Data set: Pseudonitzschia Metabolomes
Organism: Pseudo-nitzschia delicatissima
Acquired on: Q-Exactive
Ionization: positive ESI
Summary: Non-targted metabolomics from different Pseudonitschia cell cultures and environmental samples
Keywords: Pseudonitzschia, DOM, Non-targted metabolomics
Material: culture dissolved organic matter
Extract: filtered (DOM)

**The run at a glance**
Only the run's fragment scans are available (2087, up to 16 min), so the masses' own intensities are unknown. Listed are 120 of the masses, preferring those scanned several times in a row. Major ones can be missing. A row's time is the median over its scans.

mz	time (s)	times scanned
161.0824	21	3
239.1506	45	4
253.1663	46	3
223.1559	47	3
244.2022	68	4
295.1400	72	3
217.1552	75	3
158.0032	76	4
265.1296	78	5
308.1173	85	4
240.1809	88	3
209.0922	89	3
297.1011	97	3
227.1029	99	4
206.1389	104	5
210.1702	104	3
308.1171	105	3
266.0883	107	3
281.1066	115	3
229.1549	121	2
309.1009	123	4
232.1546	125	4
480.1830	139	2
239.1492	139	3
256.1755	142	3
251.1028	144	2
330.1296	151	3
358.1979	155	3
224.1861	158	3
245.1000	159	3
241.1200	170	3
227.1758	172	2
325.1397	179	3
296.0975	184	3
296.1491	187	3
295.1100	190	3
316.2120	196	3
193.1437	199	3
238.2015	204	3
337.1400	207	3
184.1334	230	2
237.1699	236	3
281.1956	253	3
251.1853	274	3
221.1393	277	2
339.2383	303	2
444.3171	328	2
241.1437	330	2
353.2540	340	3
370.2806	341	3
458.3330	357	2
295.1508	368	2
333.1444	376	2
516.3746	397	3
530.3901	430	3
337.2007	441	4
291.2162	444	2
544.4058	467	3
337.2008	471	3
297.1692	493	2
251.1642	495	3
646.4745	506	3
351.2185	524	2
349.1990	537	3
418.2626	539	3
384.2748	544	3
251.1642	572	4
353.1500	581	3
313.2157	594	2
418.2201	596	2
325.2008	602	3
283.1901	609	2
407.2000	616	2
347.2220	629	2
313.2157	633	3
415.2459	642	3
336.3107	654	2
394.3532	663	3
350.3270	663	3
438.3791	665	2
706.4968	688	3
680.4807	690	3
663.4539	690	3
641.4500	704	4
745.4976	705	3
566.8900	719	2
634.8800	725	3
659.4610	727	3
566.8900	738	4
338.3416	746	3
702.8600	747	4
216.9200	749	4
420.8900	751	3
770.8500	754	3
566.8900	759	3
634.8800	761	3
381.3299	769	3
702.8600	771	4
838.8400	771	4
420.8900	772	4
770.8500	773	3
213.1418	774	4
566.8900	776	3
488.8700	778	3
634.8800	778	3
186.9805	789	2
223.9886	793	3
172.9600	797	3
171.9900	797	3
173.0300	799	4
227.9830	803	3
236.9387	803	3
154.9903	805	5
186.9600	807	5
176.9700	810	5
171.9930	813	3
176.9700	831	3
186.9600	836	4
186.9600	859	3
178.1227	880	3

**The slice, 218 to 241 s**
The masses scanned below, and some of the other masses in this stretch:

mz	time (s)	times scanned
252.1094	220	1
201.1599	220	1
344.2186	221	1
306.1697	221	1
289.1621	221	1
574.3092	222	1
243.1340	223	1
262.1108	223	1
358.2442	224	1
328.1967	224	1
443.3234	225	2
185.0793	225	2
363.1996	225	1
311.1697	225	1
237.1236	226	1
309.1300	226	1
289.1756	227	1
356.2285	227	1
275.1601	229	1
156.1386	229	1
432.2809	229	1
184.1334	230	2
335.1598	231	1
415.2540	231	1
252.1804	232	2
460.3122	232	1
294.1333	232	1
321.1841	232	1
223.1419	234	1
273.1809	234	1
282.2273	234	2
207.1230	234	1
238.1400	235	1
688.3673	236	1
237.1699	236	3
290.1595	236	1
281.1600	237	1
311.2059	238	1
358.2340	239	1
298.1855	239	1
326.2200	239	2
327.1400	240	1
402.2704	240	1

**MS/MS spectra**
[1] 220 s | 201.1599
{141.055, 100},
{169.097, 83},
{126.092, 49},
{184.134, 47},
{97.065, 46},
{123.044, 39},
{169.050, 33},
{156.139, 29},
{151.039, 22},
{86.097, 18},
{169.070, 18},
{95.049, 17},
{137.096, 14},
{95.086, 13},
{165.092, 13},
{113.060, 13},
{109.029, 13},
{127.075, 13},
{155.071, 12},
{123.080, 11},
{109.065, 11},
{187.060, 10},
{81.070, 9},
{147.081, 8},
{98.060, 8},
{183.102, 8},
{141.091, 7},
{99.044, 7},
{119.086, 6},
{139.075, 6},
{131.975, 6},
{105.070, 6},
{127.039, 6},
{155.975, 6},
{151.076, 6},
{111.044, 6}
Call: Likely formula C10H20N2O2 ([M+H]+, ion C10H21N2O2+). Much of the strong signal is not assigned to this ion.

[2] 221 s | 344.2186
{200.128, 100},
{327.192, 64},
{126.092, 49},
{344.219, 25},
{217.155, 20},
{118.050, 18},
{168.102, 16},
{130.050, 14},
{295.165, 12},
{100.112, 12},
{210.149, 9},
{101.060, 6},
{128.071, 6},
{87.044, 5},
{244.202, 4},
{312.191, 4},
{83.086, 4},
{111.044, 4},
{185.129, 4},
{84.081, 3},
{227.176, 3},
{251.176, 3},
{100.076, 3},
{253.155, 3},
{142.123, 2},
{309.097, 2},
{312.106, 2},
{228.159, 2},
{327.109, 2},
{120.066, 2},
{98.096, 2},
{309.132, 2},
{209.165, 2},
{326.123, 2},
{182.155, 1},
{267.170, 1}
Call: Likely formula C16H29N3O5 ([M+H]+, ion C16H30N3O5+). (p = 0.81).
Fragment ions:
  m/z 87.044 C4H7O2+
  m/z 100.112 C6H14N+
  m/z 101.060 C5H9O2+
  m/z 118.050 C4H8NO3+
  m/z 126.092 C7H12NO+
  m/z 128.071 C6H10NO2+
  m/z 130.050 C5H8NO3+
  m/z 168.102 C9H14NO2+
  m/z 200.128 C10H18NO3+
  m/z 210.149 C12H20NO2+
  m/z 217.155 C10H21N2O3+
  m/z 244.202 C12H26N3O2+
  m/z 295.165 C15H23N2O4+
  m/z 327.192 C16H27N2O5+
  m/z 344.219 precursor

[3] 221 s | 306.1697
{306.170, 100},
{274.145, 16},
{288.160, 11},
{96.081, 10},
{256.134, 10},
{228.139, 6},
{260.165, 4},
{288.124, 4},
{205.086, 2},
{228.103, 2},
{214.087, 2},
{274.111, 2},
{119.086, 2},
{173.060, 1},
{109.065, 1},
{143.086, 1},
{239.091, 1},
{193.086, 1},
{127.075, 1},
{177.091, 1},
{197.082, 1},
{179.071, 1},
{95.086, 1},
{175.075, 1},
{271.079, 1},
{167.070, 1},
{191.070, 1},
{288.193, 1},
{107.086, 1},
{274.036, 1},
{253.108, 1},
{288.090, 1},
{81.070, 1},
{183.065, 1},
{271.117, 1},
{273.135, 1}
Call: Likely formula C17H23NO4 ([M+H]+, ion C17H24NO4+). (p = 0.88).
Fragment ions:
  m/z 81.070 C6H9+
  m/z 95.086 C7H11+
  m/z 96.081 C6H10N+
  m/z 107.086 C8H11+
  m/z 109.065 C7H9O+
  m/z 119.086 C9H11+
  m/z 127.075 C7H11O2+
  m/z 143.086 C11H11+
  m/z 167.070 C9H11O3+
  m/z 173.060 C11H9O2+
  m/z 175.075 C11H11O2+
  m/z 177.091 C11H13O2+
  m/z 179.071 C10H11O3+
  m/z 183.065 C9H11O4+
  m/z 191.070 C11H11O3+
  m/z 193.086 C11H13O3+
  m/z 197.082 C10H13O4+
  m/z 205.086 C12H13O3+
  m/z 228.103 C14H14NO2+
  m/z 228.139 C15H18NO+
  m/z 256.134 C16H18NO2+
  m/z 260.165 C16H22NO2+
  m/z 274.145 C16H20NO3+
  m/z 288.160 C17H22NO3+
  m/z 306.170 precursor

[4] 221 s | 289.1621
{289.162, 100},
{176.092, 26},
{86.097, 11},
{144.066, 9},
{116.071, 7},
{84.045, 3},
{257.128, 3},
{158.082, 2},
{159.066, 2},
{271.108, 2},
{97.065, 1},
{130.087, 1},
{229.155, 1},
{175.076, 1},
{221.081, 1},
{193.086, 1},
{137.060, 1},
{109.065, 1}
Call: Fragments with one fitting formula: 116.071 C5H10NO2+, 86.097 C5H12N+, 84.045 C4H6NO+. Possible markers: 86.097 (leucine or isoleucine immonium). No confident formula. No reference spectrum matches.

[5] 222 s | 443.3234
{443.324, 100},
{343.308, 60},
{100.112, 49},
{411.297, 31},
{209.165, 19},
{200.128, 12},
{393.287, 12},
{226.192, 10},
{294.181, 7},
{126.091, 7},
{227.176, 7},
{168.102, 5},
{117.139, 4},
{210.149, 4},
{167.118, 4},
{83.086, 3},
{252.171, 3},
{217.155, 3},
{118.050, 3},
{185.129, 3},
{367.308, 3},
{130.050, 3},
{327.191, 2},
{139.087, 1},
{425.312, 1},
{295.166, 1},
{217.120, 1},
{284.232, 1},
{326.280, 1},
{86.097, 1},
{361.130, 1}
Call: Likely formula C22H42N4O5 ([M+H]+, ion C22H43N4O5+). (p = 0.97).
Fragment ions:
  m/z 83.086 C6H11+
  m/z 100.112 C6H14N+
  m/z 117.139 C6H17N2+
  m/z 118.050 C4H8NO3+
  m/z 126.091 C7H12NO+
  m/z 130.050 C5H8NO3+
  m/z 167.118 C9H15N2O+
  m/z 168.102 C9H14NO2+
  m/z 185.129 C9H17N2O2+
  m/z 200.128 C10H18NO3+
  m/z 209.165 C12H21N2O+
  m/z 210.149 C12H20NO2+
  m/z 217.155 C10H21N2O3+
  m/z 226.192 C12H24N3O+
  m/z 227.176 C12H23N2O2+
  m/z 252.171 C13H22N3O2+
  m/z 343.308 C18H39N4O2+
  m/z 393.287 C21H37N4O3+
  m/z 411.297 C21H39N4O4+
  m/z 443.324 precursor
Structure candidates for C22H42N4O5 [M+H]+, most likely first:
  COC(=O)CC(=O)NCCCCCCNC(=O)CCCCC(=O)NCCCCCCN (in silico) 0.16
  not listed 0.84

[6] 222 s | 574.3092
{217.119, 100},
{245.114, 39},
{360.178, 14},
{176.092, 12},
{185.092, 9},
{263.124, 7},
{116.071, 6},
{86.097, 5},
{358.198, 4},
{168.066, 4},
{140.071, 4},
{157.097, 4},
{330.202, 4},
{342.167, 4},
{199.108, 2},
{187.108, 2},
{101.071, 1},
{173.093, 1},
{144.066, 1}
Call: Fragments with one fitting formula: 116.071 C5H10NO2+, 86.097 C5H12N+. No confident formula. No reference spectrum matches.

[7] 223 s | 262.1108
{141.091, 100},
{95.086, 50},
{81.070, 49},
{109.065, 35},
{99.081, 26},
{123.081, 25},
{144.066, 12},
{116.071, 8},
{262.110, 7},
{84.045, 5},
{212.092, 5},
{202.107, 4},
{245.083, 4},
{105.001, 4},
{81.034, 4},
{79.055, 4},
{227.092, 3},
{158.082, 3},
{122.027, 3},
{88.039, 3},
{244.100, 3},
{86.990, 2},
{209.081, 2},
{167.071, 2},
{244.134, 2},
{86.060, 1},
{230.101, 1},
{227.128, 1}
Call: Likely formula C11H19NO4S ([M+H]+, ion C11H20NO4S+). (p = 0.86). Likely class: Carboxylic acids and derivatives.
Fragment ions:
  m/z 81.070 C6H9+
  m/z 84.045 C4H6NO+
  m/z 95.086 C7H11+
  m/z 99.081 C6H11O+
  m/z 109.065 C7H9O+
  m/z 116.071 C5H10NO2+
  m/z 123.081 C8H11O+
  m/z 141.091 C8H13O2+
  m/z 144.066 C6H10NO3+
  m/z 202.107 C9H16NO4+
  m/z 212.092 C10H14NO4+
  m/z 262.110 precursor

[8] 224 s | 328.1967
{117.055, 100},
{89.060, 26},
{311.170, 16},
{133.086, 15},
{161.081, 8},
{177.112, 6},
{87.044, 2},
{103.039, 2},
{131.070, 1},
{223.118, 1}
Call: Likely COC(=O)COCCOCCOCCOCCOCCO (C13H26O8, [M+NH4]+). (p = 0.73). Likely class: Carboxylic acids and derivatives.
Fragment ions:
  m/z 89.060 C4H9O2+ (piece *CCOCCO)
  m/z 117.055 C5H9O3+
  m/z 133.086 C6H13O3+ (piece *CCOCCOCCO)
  m/z 161.081 C7H13O4+
  m/z 177.112 C8H17O4+ (piece *CCOCCOCCOCCO)
  m/z 311.170 C13H27O8+
Structure candidates for C13H26O8 [M+NH4]+, most likely first:
  COC(=O)COCCOCCOCCOCCOCCO 0.73
  not listed 0.27

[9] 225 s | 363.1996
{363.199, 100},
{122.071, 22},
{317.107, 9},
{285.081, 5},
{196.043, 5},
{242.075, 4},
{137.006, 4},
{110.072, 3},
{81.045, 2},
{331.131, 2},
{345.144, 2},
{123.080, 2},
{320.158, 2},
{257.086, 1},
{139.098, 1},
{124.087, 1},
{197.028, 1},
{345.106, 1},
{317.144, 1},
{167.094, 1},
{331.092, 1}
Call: Composition C15H32NaO8+; not identified further. This ion alone may not settle the call.

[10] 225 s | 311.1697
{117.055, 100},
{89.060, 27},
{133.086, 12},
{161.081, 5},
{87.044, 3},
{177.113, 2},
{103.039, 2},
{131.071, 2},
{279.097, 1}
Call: Comes out with scan 8, and together they fit one molecule, C13H26O8, as [M+NH4]+ there and [M+H]+ here. That would make the ion C13H27O8+.
Fragment ions:
  m/z 89.060 C4H9O2+
  m/z 117.055 C5H9O3+
  m/z 133.086 C6H13O3+
  m/z 161.081 C7H13O4+

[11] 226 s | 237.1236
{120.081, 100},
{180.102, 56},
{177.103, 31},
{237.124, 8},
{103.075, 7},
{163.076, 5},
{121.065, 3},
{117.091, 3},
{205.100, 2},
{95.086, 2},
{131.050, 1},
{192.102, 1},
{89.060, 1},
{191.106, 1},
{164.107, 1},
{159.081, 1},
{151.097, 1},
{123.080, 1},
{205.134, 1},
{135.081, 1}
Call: [M+H]+ of C12H16N2O3; probably methyl (2S)-2-[(2-aminoacetyl)amino]-3-phenylpropanoate, COC(=O)C(Cc1ccccc1)NC(=O)CN or a near isomer. (p = 0.74).
Fragment ions:
  m/z 103.075 C5H11O2+
  m/z 120.081 C8H10N+
  m/z 163.076 C10H11O2+
  m/z 177.103 C10H13N2O+
  m/z 180.102 C10H14NO2+
  m/z 237.124 precursor

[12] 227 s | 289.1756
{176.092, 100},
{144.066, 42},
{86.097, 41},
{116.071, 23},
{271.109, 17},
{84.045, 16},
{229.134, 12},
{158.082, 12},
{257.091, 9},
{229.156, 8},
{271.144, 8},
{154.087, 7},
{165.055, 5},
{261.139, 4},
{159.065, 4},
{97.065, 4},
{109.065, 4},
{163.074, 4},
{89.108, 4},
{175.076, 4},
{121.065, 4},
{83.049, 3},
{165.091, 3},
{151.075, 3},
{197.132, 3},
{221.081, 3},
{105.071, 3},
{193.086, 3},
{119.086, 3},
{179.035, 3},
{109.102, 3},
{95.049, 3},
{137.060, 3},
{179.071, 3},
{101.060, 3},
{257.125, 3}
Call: Likely formula C13H24N2O5 ([M+H]+, ion C13H25N2O5+). (p = 0.95).
Fragment ions:
  m/z 84.045 C4H6NO+
  m/z 86.097 C5H12N+
  m/z 97.065 C6H9O+
  m/z 109.065 C7H9O+
  m/z 116.071 C5H10NO2+
  m/z 144.066 C6H10NO3+
  m/z 154.087 C8H12NO2+
  m/z 158.082 C7H12NO3+
  m/z 159.065 C7H11O4+
  m/z 176.092 C7H14NO4+
  m/z 229.156 C11H21N2O3+

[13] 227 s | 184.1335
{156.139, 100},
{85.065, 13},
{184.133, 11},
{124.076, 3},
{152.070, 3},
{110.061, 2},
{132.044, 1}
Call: Composition C10H18NO2+; not identified further. (p = 1.00).
Fragment ions:
  m/z 85.065 C5H9O+
  m/z 156.139 C9H18NO+
  m/z 184.133 precursor

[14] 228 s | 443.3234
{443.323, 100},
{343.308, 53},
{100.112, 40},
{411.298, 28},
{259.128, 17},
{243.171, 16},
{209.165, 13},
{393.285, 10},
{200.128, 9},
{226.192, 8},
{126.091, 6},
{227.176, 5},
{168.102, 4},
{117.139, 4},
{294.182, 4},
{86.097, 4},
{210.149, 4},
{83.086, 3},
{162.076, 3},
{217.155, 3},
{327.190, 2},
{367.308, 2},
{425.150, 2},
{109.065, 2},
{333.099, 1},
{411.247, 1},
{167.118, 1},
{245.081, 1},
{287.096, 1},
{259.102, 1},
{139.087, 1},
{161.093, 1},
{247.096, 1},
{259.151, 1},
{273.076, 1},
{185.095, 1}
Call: Likely formula C22H42N4O5 ([M+H]+, ion C22H43N4O5+). (p = 0.94).
Fragment ions:
  m/z 83.086 C6H11+
  m/z 86.097 C5H12N+
  m/z 100.112 C6H14N+
  m/z 117.139 C6H17N2+
  m/z 126.091 C7H12NO+
  m/z 162.076 C6H12NO4+
  m/z 168.102 C9H14NO2+
  m/z 200.128 C10H18NO3+
  m/z 209.165 C12H21N2O+
  m/z 210.149 C12H20NO2+
  m/z 217.155 C10H21N2O3+
  m/z 226.192 C12H24N3O+
  m/z 227.176 C12H23N2O2+
  m/z 243.171 C12H23N2O3+
  m/z 259.128 C11H19N2O5+
  m/z 343.308 C18H39N4O2+
  m/z 393.285 C21H37N4O3+
  m/z 411.298 C21H39N4O4+
  m/z 443.323 precursor
Structure candidates for C22H42N4O5 [M+H]+, most likely first:
  COC(=O)CC(=O)NCCCCCCNC(=O)CCCCC(=O)NCCCCCCN (in silico) 0.16
  not listed 0.84

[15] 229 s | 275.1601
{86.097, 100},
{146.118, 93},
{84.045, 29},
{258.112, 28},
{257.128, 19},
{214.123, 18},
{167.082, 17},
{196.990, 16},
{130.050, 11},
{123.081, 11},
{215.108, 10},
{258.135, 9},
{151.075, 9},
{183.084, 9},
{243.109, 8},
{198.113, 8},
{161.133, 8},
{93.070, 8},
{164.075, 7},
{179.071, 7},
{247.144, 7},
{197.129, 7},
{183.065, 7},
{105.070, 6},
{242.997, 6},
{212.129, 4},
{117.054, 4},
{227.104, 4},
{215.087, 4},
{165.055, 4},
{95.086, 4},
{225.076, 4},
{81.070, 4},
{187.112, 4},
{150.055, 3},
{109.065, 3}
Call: Likely formula C12H22N2O5 ([M+H]+, ion C12H23N2O5+). (p = 0.95).
Fragment ions:
  m/z 84.045 C4H6NO+
  m/z 86.097 C5H12N+
  m/z 93.070 C7H9+
  m/z 105.070 C8H9+
  m/z 123.081 C8H11O+
  m/z 130.050 C5H8NO3+
  m/z 146.118 C7H16NO2+
  m/z 151.075 C9H11O2+
  m/z 179.071 C10H11O3+
  m/z 183.065 C9H11O4+
  m/z 197.129 C10H17N2O2+
  m/z 198.113 C10H16NO3+
  m/z 258.135 C12H20NO5+

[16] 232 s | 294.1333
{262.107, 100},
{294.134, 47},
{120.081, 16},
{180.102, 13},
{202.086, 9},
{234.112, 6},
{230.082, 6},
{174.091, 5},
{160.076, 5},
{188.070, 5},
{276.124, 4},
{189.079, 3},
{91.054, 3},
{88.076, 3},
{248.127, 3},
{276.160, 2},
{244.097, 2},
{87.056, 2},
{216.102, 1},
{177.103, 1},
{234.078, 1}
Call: Likely formula C15H19NO5 ([M+H]+, ion C15H20NO5+). (p = 0.89).
Fragment ions:
  m/z 120.081 C8H10N+
  m/z 160.076 C10H10NO+
  m/z 174.091 C11H12NO+
  m/z 180.102 C10H14NO2+
  m/z 188.070 C11H10NO2+
  m/z 202.086 C12H12NO2+
  m/z 230.082 C13H12NO3+
  m/z 234.112 C13H16NO3+
  m/z 262.107 C14H16NO4+
  m/z 276.124 C15H18NO4+
  m/z 294.134 precursor

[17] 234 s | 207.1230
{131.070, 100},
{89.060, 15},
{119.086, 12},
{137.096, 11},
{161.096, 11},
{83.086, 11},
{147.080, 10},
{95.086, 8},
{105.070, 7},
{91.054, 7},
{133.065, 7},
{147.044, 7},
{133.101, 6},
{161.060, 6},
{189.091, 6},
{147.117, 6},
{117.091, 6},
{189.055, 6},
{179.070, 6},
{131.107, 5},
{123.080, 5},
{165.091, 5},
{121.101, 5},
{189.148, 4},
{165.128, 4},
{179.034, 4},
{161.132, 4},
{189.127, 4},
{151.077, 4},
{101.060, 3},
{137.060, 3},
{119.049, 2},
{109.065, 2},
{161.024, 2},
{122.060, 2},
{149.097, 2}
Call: Likely formula C9H18O5 ([M+H]+, ion C9H19O5+). (p = 0.95).
Fragment ions:
  m/z 83.086 C6H11+
  m/z 89.060 C4H9O2+
  m/z 91.054 C7H7+
  m/z 95.086 C7H11+
  m/z 105.070 C8H9+
  m/z 117.091 C6H13O2+
  m/z 123.080 C8H11O+
  m/z 131.070 C6H11O3+
  m/z 131.107 C7H15O2+

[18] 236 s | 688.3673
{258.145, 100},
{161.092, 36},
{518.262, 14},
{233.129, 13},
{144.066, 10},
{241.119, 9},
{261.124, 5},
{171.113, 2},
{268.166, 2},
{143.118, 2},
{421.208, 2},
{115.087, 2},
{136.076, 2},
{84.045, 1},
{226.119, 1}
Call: Fragments with one fitting formula: 161.092 C6H13N2O3+, 144.066 C6H10NO3+. No confident formula. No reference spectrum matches.

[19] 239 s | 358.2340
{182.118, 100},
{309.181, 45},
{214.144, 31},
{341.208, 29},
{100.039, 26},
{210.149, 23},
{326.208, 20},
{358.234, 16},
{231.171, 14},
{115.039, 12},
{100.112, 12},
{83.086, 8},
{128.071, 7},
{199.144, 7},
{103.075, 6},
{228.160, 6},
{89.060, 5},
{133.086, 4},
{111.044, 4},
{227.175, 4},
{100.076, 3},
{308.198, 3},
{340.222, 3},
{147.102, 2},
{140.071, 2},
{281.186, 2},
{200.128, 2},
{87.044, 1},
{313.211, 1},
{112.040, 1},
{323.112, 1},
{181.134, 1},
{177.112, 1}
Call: Likely formula C17H31N3O5 ([M+H]+, ion C17H32N3O5+). (p = 0.94).
Fragment ions:
  m/z 83.086 C6H11+
  m/z 100.039 C4H6NO2+
  m/z 100.112 C6H14N+
  m/z 103.075 C5H11O2+
  m/z 115.039 C5H7O3+
  m/z 128.071 C6H10NO2+
  m/z 182.118 C10H16NO2+
  m/z 199.144 C10H19N2O2+
  m/z 210.149 C12H20NO2+
  m/z 214.144 C11H20NO3+
  m/z 228.160 C12H22NO3+
  m/z 231.171 C11H23N2O3+
  m/z 309.181 C16H25N2O4+
  m/z 326.208 C16H28N3O4+
  m/z 341.208 C17H29N2O5+
  m/z 358.234 precursor

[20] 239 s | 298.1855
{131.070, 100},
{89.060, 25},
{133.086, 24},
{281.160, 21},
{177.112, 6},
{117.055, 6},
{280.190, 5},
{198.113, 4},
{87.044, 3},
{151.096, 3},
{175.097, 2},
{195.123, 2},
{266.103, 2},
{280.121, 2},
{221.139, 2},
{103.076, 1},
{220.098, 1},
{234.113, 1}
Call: Neutral losses: NH3 to 281.160. Candidate ion formulas, none certain: C12H28NO7+, score 0.86. The first would be C12H24O7 as [M+NH4]+. If C12H28NO7+: assigned product ions: 281.160 C12H25O7+, 177.112 C8H17O4+, 133.086 C6H13O3+, 131.070 C6H11O3+, 117.055 C5H9O3+, 89.060 C4H9O2+. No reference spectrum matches.

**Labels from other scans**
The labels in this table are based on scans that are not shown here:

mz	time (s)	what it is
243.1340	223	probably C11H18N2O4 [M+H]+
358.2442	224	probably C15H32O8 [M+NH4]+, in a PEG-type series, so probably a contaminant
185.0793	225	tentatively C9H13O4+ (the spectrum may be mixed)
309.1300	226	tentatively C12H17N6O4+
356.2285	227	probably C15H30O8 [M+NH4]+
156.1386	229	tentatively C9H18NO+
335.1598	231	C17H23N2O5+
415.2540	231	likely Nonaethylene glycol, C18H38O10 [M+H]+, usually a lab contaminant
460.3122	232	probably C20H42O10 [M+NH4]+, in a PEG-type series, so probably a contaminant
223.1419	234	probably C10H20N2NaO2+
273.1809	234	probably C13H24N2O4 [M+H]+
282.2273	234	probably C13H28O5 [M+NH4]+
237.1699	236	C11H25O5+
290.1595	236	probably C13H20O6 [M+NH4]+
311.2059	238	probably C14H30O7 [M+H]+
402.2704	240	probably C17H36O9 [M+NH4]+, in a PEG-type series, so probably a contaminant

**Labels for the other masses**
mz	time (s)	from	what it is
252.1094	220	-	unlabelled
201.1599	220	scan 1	probably C10H20N2O2 [M+H]+ (the spectrum may be mixed)
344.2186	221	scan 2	probably C16H29N3O5 [M+H]+
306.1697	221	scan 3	probably C17H23NO4 [M+H]+
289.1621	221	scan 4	unlabelled
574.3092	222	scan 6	unlabelled
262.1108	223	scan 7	probably C11H19NO4S [M+H]+
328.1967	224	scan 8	likely COC(=O)COCCOCCOCCOCCOCCO, C13H26O8 [M+NH4]+, usually a lab contaminant
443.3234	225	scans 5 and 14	probably C22H42N4O5 [M+H]+
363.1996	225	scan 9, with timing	probably [M+Na]+ of the molecule that gives 358.2442 (C15H32O8), in a PEG-type series, so probably a contaminant
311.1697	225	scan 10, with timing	probably [M+H]+ of the molecule that gives 328.1967 (likely COC(=O)COCCOCCOCCOCCOCCO), usually a lab contaminant
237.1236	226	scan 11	likely methyl (2S)-2-[(2-aminoacetyl)amino]-3-phenylpropanoate or an isomer, C12H16N2O3 [M+H]+
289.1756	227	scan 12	probably C13H24N2O5 [M+H]+
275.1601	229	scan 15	probably C12H22N2O5 [M+H]+
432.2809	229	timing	probably [M+NH4]+ of the molecule that gives 415.2540 (likely Nonaethylene glycol), usually a lab contaminant
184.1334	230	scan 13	C10H18NO2+
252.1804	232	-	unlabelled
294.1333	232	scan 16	probably C15H19NO5 [M+H]+
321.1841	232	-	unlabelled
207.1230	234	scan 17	probably C9H18O5 [M+H]+
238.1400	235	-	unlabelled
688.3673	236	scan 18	unlabelled
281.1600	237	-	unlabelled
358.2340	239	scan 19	probably C17H31N3O5 [M+H]+
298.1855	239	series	probably an ethoxylated polymer, in a series 44.026 Da apart in neutral mass
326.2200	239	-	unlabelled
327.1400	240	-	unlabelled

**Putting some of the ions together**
- At 224 s, 2 masses probably come from one molecule, C15H32O8, in a PEG-type series, so probably a contaminant: 358.2442 [M+NH4]+ and 363.1996 [M+Na]+.
- At 224 s, 2 masses probably come from one molecule, likely COC(=O)COCCOCCOCCOCCOCCO (C13H26O8), usually a lab contaminant: 328.1967 [M+NH4]+ and 311.1697 [M+H]+.
- At 231 s, 2 masses probably come from one molecule, likely Nonaethylene glycol (C18H38O10), usually a lab contaminant: 415.2540 [M+H]+ and 432.2809 [M+NH4]+.